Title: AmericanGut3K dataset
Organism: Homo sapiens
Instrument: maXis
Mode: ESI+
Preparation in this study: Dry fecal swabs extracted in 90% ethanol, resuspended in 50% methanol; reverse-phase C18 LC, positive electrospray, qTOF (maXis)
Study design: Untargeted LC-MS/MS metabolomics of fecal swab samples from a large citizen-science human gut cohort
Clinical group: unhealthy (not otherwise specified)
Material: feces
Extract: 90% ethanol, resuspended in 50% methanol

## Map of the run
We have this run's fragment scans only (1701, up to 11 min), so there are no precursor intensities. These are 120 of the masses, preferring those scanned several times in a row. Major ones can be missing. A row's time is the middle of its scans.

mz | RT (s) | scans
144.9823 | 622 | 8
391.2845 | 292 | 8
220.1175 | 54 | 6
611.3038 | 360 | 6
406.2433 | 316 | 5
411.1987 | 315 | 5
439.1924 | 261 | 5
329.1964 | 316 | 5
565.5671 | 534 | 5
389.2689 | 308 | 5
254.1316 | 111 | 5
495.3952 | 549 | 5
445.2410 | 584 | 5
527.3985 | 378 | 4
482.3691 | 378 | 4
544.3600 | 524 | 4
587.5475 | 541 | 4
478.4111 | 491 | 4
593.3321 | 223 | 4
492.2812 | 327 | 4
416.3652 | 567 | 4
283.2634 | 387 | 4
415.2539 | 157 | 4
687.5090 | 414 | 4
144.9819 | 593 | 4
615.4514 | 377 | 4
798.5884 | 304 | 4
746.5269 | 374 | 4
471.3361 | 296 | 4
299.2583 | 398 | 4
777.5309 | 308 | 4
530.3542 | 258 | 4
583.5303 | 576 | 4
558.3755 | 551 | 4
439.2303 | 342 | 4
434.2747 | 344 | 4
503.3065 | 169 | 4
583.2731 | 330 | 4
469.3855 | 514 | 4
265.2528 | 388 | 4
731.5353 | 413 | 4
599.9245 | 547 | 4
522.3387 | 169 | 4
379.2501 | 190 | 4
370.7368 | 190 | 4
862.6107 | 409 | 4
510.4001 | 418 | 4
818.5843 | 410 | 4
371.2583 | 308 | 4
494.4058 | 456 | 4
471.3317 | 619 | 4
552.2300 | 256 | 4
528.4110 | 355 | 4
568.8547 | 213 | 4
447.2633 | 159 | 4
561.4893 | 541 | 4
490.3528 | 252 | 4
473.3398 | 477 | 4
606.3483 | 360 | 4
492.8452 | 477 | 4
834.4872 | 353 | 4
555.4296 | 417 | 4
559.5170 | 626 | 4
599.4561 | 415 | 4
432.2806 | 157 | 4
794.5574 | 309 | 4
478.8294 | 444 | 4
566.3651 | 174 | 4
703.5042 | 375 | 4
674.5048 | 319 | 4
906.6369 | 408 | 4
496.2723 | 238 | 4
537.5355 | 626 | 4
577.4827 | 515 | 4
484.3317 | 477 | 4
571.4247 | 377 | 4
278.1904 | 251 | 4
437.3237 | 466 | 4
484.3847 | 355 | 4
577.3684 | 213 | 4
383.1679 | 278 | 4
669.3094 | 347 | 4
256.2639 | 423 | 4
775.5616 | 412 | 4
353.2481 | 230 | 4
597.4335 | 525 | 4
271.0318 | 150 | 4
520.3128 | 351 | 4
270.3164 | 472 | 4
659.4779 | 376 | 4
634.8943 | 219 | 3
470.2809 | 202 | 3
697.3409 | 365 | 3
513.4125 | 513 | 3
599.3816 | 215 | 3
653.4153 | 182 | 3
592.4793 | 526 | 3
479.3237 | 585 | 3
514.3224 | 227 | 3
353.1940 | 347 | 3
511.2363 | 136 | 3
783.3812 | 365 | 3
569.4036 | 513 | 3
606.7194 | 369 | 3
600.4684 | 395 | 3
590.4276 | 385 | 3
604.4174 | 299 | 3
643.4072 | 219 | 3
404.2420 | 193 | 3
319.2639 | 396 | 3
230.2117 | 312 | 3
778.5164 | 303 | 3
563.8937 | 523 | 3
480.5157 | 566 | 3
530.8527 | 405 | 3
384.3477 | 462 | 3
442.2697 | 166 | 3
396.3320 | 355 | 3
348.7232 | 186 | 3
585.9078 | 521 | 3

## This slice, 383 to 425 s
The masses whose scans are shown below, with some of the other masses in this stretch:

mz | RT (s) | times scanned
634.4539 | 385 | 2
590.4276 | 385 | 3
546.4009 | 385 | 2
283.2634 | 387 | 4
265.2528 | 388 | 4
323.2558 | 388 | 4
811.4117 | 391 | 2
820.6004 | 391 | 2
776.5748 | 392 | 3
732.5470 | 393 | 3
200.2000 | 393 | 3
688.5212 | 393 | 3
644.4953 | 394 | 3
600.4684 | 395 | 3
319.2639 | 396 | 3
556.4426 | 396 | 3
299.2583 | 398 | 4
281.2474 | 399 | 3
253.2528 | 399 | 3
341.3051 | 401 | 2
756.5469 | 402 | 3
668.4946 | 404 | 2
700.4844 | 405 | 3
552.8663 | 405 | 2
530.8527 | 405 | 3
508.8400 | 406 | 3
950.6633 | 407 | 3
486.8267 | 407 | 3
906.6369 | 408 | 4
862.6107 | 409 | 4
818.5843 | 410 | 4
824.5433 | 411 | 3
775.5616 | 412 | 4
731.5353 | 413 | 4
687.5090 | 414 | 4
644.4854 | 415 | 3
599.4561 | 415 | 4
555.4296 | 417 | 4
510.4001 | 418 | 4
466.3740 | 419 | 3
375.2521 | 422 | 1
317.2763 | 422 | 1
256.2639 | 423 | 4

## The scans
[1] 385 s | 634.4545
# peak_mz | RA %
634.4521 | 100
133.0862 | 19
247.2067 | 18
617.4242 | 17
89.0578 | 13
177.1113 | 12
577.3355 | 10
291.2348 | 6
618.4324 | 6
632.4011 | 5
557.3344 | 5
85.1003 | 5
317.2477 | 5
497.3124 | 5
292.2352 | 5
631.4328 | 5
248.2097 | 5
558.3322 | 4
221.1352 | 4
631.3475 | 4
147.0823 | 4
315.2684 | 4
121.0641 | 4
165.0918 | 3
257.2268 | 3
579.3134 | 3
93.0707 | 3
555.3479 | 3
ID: Tentatively Nonoxynol-9, CCCCCCCCCc1ccc(OCCOCCOCCOCCOCCOCCOCCOCCOCCO)cc1 (C33H60O10, [M+NH4]+).
Assigned peaks: 85.1003: C6H13+; 93.0707: C7H9+; 121.0641: C8H9O+; 133.0862: C6H13O3+; 177.1113: C8H17O4+; 247.2067: C17H27O+; 257.2268: C19H29+; 315.2684: C22H35O+; 317.2477: C21H33O2+; 617.4242: C33H61O10+ (NH3 lost); 634.4521: C33H64NO10+ precursor
Ranked candidates for C33H60O10 [M+NH4]+: 66% Nonoxynol-9, CCCCCCCCCc1ccc(OCCOCCOCCOCCOCCOCCOCCOCCOCCO)cc1; 5% CCC(C)CC(C)(CC)c1ccc(OCCOCCOCCOCCOCCOCCOCCOCCOCCO)cc1; 5% CCC(C)CCC(CC)c1ccc(OCCOCCOCCOCCOCCOCCOCCOCCOCCO)cc1; 3% CCCCCCC(C)(C)c1ccc(OCCOCCOCCOCCOCCOCCOCCOCCOCCO)cc1; 21% other

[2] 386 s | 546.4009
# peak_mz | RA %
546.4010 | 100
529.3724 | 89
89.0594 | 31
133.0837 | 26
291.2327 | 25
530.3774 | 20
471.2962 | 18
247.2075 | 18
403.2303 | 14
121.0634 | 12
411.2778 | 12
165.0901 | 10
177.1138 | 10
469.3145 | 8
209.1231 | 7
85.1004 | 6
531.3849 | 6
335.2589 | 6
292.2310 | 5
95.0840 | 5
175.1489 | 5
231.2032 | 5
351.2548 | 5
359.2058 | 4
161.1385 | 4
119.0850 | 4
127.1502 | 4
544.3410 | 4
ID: Likely formula C29H52O8 ([M+NH4]+, ion C29H56NO8+). This scan alone may not settle the call.
Assigned peaks: 85.1004: C6H13+; 119.0850: C9H11+; 165.0901: C10H13O2+; 291.2327: C19H31O2+; 359.2058: C18H31O7+; 403.2303: C20H35O8+; 469.3145: C26H45O7+; 529.3724: C29H53O8+ (NH3 lost); 546.4010: C29H56NO8+ precursor
Ranked candidates for C29H52O8 [M+NH4]+: 37% CCCCCCCCCc1ccc(OCCOCCOCCOCCOCCOCCOCCO)cc1; 7% CC(C)CCCCCCc1ccc(OCCOCCOCCOCCOCCOCCOCCO)cc1; 4% CCCCCCCCCc1ccccc1OCCOCCOCCOCCOCCOCCOCCO; 52% other

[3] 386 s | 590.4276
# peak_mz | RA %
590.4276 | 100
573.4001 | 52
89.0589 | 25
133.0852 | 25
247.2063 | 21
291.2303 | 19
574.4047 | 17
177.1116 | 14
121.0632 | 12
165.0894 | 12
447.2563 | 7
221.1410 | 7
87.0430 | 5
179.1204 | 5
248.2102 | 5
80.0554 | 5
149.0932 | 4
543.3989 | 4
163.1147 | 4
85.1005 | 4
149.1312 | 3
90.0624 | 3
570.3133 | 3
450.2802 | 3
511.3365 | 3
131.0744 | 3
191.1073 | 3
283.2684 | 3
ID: Likely formula C31H56O9 ([M+NH4]+, ion C31H60NO9+).
Assigned peaks: 85.1005: C6H13+; 87.0430: C4H7O2+; 149.1312: C11H17+; 191.1073: C12H15O2+; 247.2063: C17H27O+; 291.2303: C19H31O2+; 447.2563: C22H39O9+; 573.4001: C31H57O9+ (NH3 lost); 590.4276: C31H60NO9+ precursor
Ranked candidates for C31H56O9 [M+NH4]+: 19% CCCCCCC(C)(C)c1ccc(OCCOCCOCCOCCOCCOCCOCCOCCO)cc1; 18% CCCCCCCCCc1ccc(OCCOCCOCCOCCOCCOCCOCCOCCO)cc1; 63% other

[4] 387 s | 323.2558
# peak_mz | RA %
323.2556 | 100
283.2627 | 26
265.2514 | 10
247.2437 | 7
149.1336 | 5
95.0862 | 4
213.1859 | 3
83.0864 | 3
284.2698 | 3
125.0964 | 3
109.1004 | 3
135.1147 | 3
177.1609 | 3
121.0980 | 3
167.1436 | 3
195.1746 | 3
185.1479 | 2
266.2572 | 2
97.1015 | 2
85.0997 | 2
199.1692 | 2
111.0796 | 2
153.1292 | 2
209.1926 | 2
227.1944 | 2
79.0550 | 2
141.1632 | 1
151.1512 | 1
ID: Ion formula probably C18H36NaO3+.
Assigned peaks: 79.0550: C6H7+; 95.0862: C7H11+; 97.1015: C7H13+; 109.1004: C8H13+; 111.0796: C7H11O+; 125.0964: C8H13O+; 141.1632: C10H21+; 167.1436: C11H19O+; 195.1746: C13H23O+; 199.1692: C12H23O2+; 213.1859: C13H25O2+; 265.2514: C18H33O+; 283.2627: C18H35O2+ (HNaO lost); 323.2556: C18H36NaO3+ precursor

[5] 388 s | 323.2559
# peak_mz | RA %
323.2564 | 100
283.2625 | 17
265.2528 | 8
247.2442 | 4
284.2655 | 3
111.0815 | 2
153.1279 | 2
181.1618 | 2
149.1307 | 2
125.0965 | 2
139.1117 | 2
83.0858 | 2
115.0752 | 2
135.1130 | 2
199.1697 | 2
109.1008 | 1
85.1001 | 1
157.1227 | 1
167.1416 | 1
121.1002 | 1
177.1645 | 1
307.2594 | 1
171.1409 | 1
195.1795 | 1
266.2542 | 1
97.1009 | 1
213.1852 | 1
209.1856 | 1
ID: Ion formula probably C18H36NaO3+.
Assigned peaks: 83.0858: C6H11+; 85.1001: C6H13+; 97.1009: C7H13+; 109.1008: C8H13+; 115.0752: C6H11O2+; 121.1002: C9H13+; 125.0965: C8H13O+; 139.1117: C9H15O+; 153.1279: C10H17O+; 157.1227: C9H17O2+; 177.1645: C13H21+; 199.1697: C12H23O2+; 213.1852: C13H25O2+; 265.2528: C18H33O+; 283.2625: C18H35O2+ (HNaO lost); 323.2564: C18H36NaO3+ precursor

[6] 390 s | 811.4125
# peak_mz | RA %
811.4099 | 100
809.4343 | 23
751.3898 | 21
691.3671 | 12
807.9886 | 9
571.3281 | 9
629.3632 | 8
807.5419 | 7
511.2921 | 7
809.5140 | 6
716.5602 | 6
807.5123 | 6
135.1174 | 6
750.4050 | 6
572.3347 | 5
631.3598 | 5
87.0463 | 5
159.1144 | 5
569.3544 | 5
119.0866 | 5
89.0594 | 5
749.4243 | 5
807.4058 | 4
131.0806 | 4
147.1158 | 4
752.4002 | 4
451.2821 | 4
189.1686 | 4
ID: Ion formula probably C39H64NaO16+. This scan alone may not settle the call.

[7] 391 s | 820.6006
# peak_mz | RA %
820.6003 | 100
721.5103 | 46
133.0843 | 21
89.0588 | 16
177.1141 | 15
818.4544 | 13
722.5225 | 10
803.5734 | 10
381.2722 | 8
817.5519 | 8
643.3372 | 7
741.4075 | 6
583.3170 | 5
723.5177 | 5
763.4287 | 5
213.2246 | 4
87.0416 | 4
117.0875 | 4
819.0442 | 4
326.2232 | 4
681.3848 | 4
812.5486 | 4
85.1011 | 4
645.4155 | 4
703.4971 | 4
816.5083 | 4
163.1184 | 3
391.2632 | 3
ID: Ion formula probably C40H86NO15+. This scan alone may not settle the call.
Assigned peaks: 85.1011: C6H13+; 89.0588: C4H9O2+; 177.1141: C11H15NO+•; 391.2632: C27H35O2+; 703.4971: C38H71O11+; 721.5103: C38H73O12+; 803.5734: C40H83O15+ (NH3 lost); 820.6003: C40H86NO15+ precursor

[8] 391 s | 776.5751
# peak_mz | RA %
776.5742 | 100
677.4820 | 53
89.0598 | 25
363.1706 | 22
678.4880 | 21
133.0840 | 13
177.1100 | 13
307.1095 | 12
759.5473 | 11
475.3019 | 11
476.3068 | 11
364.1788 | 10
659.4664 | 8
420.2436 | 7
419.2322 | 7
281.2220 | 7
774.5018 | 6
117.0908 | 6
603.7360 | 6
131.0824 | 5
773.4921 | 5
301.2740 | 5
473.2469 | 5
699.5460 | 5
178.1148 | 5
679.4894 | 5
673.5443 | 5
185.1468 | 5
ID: Ion formula probably C38H82NO14+. This scan alone may not settle the call.

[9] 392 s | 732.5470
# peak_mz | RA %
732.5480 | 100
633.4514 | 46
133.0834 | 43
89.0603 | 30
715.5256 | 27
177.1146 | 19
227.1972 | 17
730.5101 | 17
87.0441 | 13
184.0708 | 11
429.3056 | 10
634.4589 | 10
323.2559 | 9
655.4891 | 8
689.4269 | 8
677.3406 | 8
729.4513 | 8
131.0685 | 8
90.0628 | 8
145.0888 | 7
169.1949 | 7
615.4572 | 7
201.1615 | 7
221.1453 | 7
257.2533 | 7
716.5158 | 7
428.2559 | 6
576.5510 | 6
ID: Ion formula probably C36H78NO13+. This scan alone may not settle the call.

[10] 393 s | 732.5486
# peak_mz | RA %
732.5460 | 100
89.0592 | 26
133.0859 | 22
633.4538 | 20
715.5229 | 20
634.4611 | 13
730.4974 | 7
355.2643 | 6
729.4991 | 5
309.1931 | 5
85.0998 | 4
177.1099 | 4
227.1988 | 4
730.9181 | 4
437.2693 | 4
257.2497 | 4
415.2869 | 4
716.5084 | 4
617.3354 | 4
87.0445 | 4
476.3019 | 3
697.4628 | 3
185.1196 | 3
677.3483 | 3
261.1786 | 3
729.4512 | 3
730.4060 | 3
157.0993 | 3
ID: Likely formula C36H74O13 ([M+NH4]+, ion C36H78NO13+).
Assigned peaks: 87.0445: C4H7O2+; 89.0592: C4H9O2+; 133.0859: C6H13O3+; 185.1196: C13H15N+•; 227.1988: C14H27O2+; 309.1931: C17H27NO4+•; 355.2643: C24H35O2+; 633.4538: C34H65O10+; 715.5229: C36H75O13+ (NH3 lost); 732.5460: C36H78NO13+ precursor
Ranked candidates for C36H74O13 [M+NH4]+: 38% CCCCCCCCCCCCOCCOCCOCCOCCOCCOCCOCCOCCOCCOCCOCCOCCO; 62% other

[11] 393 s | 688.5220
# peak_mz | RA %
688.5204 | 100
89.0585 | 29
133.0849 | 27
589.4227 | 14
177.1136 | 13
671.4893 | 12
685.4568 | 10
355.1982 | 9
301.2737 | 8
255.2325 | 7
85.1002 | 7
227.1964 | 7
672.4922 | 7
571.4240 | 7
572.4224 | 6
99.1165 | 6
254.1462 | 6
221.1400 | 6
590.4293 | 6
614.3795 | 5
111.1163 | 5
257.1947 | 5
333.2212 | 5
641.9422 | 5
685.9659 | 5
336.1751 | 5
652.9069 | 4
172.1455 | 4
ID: Ion formula probably C34H74NO12+.
Assigned peaks: 85.1002: C6H13+; 89.0585: C4H9O2+; 99.1165: C7H15+; 111.1163: C8H15+; 133.0849: C6H13O3+; 177.1136: C11H15NO+•; 221.1400: C13H19NO2+•; 255.2325: C16H31O2+; 301.2737: C18H37O3+; 333.2212: C24H29O+; 355.1982: C18H29NO6+•; 671.4893: C34H71O12+ (NH3 lost); 688.5204: C34H74NO12+ precursor

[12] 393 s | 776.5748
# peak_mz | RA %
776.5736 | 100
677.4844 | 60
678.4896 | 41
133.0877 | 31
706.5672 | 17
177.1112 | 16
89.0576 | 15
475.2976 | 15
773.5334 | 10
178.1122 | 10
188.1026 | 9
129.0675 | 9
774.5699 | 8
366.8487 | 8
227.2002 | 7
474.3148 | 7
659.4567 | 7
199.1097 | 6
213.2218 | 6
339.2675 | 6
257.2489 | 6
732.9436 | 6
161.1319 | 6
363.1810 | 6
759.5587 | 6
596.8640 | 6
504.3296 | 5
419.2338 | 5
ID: Ion formula probably C38H82NO14+. This scan alone may not settle the call.
Assigned peaks: 161.1319: C12H17+; 177.1112: C8H17O4+; 213.2218: C14H29O+; 227.2002: C14H27O2+; 339.2675: C24H35O+; 363.1810: C20H27O6+; 659.4567: C32H67O13+; 677.4844: C36H69O11+; 776.5736: C38H82NO14+ precursor

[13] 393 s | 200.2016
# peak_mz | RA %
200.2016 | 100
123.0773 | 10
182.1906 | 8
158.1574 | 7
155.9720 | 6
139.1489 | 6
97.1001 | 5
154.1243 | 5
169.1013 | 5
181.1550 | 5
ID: Ion formula C12H26NO+; adduct and structure open. This scan alone may not settle the call.

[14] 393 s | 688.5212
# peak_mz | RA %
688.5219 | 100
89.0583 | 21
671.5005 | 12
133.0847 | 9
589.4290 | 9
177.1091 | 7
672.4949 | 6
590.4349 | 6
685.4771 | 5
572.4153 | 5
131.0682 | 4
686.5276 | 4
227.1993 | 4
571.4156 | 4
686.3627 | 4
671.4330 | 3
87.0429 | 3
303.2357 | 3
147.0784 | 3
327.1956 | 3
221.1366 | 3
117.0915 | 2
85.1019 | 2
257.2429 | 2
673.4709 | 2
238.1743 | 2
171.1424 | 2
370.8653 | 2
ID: Ion formula probably C34H74NO12+.

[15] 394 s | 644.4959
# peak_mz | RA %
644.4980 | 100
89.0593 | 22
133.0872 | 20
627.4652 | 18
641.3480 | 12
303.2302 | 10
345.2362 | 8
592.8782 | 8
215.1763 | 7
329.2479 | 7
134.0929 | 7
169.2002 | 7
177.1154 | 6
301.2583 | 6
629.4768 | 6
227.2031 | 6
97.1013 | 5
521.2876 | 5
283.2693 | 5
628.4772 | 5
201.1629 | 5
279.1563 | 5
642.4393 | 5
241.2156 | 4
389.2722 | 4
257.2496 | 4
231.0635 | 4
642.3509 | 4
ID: By mass alone: 97.1013 C7H13+, 89.0593 C4H9O2+. Often a marker: 89.0593 (polyethylene glycol unit); isomers are possible.

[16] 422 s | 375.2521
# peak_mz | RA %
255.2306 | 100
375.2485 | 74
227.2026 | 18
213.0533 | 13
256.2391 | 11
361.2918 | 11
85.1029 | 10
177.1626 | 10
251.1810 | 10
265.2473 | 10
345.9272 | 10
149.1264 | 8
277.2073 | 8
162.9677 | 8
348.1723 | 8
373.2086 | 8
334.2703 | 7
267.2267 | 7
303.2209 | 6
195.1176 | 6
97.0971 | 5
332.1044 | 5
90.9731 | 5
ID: Candidate ion formulas, none certain: C23H35O4+, score 0.12.

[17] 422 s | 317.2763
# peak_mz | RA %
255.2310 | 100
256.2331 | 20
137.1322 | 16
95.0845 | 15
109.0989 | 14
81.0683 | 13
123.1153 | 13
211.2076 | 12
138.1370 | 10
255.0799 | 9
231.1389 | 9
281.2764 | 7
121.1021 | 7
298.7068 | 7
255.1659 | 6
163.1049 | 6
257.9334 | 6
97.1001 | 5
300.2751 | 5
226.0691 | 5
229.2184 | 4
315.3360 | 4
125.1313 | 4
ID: By mass alone: 95.0845 C7H11+.

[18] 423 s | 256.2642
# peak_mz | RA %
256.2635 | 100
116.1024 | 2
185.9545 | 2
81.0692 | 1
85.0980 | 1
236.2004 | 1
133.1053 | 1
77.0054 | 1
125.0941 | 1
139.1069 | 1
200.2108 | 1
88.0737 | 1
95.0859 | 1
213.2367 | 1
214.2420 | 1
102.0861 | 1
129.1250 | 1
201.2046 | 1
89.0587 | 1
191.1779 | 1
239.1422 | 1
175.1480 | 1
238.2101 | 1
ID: Ion formula C16H34NO+; adduct and structure open. This scan alone may not settle the call.

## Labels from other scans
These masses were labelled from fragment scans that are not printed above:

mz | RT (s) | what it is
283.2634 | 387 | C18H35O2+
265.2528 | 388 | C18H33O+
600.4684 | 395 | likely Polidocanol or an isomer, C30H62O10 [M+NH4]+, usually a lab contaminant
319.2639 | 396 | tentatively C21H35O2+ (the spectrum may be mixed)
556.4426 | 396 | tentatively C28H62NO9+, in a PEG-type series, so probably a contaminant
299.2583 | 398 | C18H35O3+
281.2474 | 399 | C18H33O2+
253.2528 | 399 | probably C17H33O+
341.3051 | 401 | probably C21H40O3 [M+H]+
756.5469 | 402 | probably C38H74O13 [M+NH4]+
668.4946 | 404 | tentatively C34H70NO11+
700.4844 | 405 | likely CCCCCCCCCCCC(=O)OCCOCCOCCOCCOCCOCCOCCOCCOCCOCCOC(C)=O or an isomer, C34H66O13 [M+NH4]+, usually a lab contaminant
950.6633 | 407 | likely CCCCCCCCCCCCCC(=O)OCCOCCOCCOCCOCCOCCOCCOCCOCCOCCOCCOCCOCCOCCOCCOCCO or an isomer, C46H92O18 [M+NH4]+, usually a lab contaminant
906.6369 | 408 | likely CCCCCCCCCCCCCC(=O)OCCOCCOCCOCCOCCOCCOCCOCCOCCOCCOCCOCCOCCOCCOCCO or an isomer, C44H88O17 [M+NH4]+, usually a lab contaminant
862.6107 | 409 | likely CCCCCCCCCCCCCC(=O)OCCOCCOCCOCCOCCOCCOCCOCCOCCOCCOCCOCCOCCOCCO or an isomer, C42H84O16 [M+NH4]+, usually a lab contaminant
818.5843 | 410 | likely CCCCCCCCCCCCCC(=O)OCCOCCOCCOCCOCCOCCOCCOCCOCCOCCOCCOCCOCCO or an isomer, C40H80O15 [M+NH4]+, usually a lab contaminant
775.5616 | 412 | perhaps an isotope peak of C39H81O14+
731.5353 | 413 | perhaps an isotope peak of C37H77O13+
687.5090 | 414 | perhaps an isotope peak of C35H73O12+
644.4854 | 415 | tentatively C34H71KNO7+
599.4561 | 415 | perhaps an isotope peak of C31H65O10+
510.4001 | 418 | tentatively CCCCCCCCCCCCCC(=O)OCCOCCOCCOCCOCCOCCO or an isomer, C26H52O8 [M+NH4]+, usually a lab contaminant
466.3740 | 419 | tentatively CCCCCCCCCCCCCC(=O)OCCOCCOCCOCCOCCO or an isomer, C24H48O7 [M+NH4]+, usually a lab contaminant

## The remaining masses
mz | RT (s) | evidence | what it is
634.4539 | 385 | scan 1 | tentatively Nonoxynol-9, C33H60O10 [M+NH4]+, usually a lab contaminant
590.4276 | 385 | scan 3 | probably C31H56O9 [M+NH4]+, in a PEG-type series, so probably a contaminant
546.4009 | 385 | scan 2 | probably C29H52O8 [M+NH4]+, in a PEG-type series, so probably a contaminant
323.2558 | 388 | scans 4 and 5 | tentatively C18H36NaO3+
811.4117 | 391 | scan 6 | tentatively C39H64NaO16+
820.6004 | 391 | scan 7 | tentatively C40H86NO15+, in a PEG-type series, so probably a contaminant
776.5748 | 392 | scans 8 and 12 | tentatively C38H82NO14+, in a PEG-type series, so probably a contaminant
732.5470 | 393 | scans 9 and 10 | probably C36H74O13 [M+NH4]+, in a PEG-type series, so probably a contaminant
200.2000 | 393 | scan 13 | probably C12H26NO+
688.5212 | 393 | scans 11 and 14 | tentatively C34H74NO12+, in a PEG-type series, so probably a contaminant
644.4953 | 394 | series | probably an ethoxylated polymer, in a series 44.026 Da apart in neutral mass
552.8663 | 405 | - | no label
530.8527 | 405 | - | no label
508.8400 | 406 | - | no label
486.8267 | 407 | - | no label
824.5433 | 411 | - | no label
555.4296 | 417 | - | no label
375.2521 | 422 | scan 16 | no label
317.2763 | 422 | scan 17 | no label
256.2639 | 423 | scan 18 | probably C16H34NO+